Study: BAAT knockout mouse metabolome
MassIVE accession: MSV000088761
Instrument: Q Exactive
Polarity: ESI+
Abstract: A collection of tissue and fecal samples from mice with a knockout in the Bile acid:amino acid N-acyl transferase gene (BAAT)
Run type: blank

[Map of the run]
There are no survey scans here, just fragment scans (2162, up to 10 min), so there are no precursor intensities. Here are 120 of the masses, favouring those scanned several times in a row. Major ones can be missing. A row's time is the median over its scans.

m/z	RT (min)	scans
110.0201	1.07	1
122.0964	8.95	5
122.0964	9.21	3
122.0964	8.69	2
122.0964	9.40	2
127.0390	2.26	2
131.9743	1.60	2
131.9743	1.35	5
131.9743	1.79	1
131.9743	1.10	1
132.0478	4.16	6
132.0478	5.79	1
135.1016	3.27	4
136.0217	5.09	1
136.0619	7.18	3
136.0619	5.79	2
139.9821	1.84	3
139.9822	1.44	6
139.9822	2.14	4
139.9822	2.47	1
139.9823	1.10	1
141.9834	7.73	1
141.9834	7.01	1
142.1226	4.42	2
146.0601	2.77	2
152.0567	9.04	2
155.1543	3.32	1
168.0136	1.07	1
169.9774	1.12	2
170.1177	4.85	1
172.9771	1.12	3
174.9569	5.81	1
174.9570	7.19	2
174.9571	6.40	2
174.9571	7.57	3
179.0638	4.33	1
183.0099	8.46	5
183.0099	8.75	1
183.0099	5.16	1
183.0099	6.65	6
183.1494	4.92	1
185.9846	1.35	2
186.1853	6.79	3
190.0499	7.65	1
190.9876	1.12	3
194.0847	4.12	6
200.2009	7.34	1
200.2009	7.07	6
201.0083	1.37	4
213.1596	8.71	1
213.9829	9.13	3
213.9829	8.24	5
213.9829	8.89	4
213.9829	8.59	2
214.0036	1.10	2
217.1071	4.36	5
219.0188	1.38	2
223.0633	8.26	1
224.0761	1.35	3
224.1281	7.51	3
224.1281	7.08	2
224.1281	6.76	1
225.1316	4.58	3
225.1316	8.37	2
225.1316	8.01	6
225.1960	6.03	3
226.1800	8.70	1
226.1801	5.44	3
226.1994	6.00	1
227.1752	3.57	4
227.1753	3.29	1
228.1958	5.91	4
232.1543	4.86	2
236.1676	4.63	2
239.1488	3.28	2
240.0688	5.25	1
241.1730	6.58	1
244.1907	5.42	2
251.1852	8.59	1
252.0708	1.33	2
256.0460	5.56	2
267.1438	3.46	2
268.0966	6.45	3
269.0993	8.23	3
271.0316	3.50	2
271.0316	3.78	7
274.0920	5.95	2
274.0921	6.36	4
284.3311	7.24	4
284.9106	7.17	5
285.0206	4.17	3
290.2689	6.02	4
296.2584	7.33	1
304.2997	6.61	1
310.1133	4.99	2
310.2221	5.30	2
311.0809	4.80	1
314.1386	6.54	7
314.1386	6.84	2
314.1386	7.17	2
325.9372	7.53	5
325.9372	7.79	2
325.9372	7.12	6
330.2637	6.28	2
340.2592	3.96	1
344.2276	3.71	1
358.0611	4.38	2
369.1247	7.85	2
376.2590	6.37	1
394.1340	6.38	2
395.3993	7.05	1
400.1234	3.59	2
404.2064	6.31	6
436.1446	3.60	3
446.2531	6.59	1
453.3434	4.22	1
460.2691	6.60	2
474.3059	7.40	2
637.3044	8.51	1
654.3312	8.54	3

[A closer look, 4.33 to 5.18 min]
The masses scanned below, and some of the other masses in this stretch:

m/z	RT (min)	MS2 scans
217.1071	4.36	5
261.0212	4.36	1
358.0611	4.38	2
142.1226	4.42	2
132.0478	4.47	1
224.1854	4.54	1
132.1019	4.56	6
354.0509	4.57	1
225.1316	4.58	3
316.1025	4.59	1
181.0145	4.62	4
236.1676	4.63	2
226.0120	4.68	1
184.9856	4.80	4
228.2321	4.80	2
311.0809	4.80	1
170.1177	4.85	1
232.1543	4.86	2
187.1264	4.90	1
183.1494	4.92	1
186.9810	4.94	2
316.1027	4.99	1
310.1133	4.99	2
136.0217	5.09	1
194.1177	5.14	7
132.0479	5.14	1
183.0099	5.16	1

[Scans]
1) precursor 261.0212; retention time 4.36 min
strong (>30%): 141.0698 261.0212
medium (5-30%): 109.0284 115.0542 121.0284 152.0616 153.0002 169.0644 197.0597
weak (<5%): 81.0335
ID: Likely formula C13H8O4S ([M+H]+, ion C13H9O4S+).
Ranked candidates for C13H8O4S [M+H]+: O=C1Oc2ccccc2S(=O)(=O)c2ccccc21 (in silico): 0.07; 3-hydroxy-10,10-dioxothioxanthen-9-one, O=C1c2ccccc2S(=O)(=O)c2cc(O)ccc21: 0.06; O=C1c2ccccc2OS(=O)(=O)c2ccccc21 (in silico): 0.05; 10,10-dioxophenoxathiine-3-carbaldehyde, O=Cc1ccc2c(c1)Oc1ccccc1S2(=O)=O: 0.03; other: 0.79
Assigned peaks: 261.0212 = C13H9O4S+ precursor; 197.0597 = C13H9O2+; 169.0644 = C12H9O+; 153.0002 = C7H5O2S+; 141.0698 = C11H9+; 121.0284 = C7H5O2+; 115.0542 = C9H7+; 109.0284 = C6H5O2+; 81.0335 = C5H5O+

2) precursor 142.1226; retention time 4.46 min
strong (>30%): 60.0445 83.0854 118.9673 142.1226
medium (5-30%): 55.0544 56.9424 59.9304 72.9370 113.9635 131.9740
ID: Likely formula C8H15NO ([M+H]+, ion C8H16NO+).
Ranked candidates for C8H15NO [M+H]+: N-Cyclohexylacetamide, CC(=O)NC1CCCCC1: 0.49; other: 0.51
Assigned peaks: 142.1226 = C8H16NO+ precursor; 83.0854 = C6H11+; 60.0445 = C2H6NO+; 55.0544 = C4H7+

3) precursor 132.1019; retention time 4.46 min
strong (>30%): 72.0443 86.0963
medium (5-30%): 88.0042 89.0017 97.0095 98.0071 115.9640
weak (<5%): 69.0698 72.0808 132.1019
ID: [M+H]+ of C6H13NO2; a weak lead is Leucine, CC(C)CC(N)C(=O)O or something close to it.
Assigned peaks: 132.1019 = C6H14NO2+ precursor; 86.0963 = C5H12N+; 72.0443 = C3H6NO+

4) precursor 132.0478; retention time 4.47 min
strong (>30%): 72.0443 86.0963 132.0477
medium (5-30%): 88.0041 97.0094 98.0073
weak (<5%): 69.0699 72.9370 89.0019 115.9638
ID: Low-mass fragments fit 72.0443 C3H6NO+. No confident formula. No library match.

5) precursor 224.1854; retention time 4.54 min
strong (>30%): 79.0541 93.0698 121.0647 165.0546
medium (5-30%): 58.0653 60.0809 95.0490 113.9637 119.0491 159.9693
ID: Ion formula probably C10H26NO4+.
Assigned peaks: 95.0490 = C6H7O+; 93.0698 = C7H9+; 79.0541 = C6H7+

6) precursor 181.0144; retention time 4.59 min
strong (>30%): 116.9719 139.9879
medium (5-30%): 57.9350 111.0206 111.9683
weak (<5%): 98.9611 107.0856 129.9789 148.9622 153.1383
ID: Reads as inorganic or metal-containing ion.

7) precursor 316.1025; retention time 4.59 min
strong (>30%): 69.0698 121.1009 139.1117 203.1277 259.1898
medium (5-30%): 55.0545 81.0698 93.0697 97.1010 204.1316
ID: Low-mass fragments fit 97.1010 C7H13+, 93.0697 C7H9+, 81.0698 C6H9+, 69.0698 C5H9+, 55.0545 C4H7+. No confident formula. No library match.

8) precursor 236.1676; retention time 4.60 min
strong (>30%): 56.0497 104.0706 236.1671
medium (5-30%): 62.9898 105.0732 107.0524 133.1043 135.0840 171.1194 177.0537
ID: Formula candidates: C11H26NO2S+ 0.59. Assuming C11H26NO2S+: peaks explained: 171.1194 C10H19S+, 135.0840 C6H15OS+, 133.1043 C7H17S+, 107.0524 C4H11OS+, 104.0706 C4H10NO2+, 62.9898 CH3OS+, 56.0497 C3H6N+. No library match.

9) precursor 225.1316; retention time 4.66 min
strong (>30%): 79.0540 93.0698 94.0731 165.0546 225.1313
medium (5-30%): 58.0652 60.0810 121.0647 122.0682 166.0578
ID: Mass differences fit C3H9N to 166.0578. Low-mass fragments fit 121.0647 C8H9O+, 93.0698 C7H9+, 79.0540 C6H7+, 60.0810 C3H10N+, 58.0652 C3H8N+. No confident formula. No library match.

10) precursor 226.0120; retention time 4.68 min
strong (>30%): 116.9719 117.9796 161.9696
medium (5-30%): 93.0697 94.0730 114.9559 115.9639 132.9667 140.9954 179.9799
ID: Reads as inorganic or metal-containing ion.

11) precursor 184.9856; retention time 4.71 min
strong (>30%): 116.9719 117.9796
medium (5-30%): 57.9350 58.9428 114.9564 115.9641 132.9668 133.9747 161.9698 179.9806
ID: Reads as inorganic or metal-containing ion.

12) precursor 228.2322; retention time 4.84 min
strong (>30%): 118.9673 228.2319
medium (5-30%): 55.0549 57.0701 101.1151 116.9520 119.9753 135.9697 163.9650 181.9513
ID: Reads as inorganic or metal-containing ion.

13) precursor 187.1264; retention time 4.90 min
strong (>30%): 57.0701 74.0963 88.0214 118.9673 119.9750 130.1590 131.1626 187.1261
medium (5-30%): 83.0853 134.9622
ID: The ion is C9H19N2S+. A better scan would help confirm this.

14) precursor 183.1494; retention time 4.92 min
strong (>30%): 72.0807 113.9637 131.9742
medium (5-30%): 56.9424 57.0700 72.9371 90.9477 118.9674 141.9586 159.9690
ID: Reads as inorganic or metal-containing ion. A better scan would help confirm this.

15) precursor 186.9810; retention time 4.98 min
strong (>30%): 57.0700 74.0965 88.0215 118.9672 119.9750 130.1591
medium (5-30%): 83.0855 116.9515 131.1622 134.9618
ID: Reads as inorganic or metal-containing ion. A better scan would help confirm this.

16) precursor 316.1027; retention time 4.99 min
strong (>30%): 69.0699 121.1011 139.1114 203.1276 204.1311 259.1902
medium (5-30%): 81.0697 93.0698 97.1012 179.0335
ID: Low-mass fragments fit 97.1012 C7H13+, 93.0698 C7H9+, 81.0697 C6H9+, 69.0699 C5H9+. No confident formula. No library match.

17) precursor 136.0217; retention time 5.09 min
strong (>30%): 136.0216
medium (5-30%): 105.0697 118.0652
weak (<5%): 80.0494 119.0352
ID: Ion formula probably C7H6NS+. A better scan would help confirm this.

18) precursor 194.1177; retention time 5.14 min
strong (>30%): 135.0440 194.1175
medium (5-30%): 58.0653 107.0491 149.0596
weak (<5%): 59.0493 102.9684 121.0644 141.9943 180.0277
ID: [M]+ of C11H16NO2; best candidate, uncertain: (4-carboxyphenyl)methyl-trimethylazanium, C[N+](C)(C)Cc1ccc(C(=O)O)cc1.
Ranked candidates for C11H16NO2 [M]+: (4-carboxyphenyl)methyl-trimethylazanium, C[N+](C)(C)Cc1ccc(C(=O)O)cc1: 0.56; (3-carboxyphenyl)methyl-trimethylazanium, C[N+](C)(C)Cc1cccc(C(=O)O)c1: 0.06; other: 0.38
Assigned peaks: 194.1175 = C11H16NO2+ precursor; 149.0596 = C9H9O2+; 135.0440 = C8H7O2+; 107.0491 = C7H7O+; 58.0653 = C3H8N+

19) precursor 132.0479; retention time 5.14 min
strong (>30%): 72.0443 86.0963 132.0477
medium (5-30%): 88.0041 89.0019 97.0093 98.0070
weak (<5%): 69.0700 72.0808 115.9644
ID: The ion is C5H10NOS+. May be an in-source fragment.

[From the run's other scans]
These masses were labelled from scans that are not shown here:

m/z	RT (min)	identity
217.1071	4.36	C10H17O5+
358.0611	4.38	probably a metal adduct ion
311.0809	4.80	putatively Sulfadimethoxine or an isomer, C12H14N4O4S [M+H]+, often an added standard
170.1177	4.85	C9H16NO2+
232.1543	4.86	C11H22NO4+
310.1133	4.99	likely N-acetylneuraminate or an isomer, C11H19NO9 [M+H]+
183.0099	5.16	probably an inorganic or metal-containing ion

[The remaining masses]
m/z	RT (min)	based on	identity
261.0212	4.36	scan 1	probably C13H8O4S [M+H]+
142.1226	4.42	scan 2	probably C8H15NO [M+H]+
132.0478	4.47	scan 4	unassigned
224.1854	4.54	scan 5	tentatively C10H26NO4+
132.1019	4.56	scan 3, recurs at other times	tentatively Leucine or an isomer, C6H13NO2 [M+H]+ (perhaps background, or a peak's tail)
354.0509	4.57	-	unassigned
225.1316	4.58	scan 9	unassigned
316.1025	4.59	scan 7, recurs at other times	unassigned (perhaps background, or a peak's tail)
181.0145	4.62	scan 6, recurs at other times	probably an inorganic or metal-containing ion (perhaps background, or a peak's tail)
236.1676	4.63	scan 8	unassigned
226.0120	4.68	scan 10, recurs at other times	probably an inorganic or metal-containing ion (perhaps background, or a peak's tail)
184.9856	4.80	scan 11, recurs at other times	probably an inorganic or metal-containing ion (perhaps background, or a peak's tail)
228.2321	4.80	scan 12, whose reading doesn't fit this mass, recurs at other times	unassigned (perhaps background, or a peak's tail)
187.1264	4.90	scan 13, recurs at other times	probably C9H19N2S+ (perhaps background, or a peak's tail)
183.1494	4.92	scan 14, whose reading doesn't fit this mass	unassigned
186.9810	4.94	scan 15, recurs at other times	probably an inorganic or metal-containing ion (perhaps background, or a peak's tail)
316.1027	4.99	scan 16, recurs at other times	unassigned (perhaps background, or a peak's tail)
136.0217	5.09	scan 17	tentatively C7H6NS+
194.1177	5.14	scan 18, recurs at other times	tentatively (4-carboxyphenyl)methyl-trimethylazanium, C11H16NO2 [M]+, usually a lab contaminant (perhaps background, or a peak's tail)
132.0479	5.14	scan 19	probably C5H10NOS+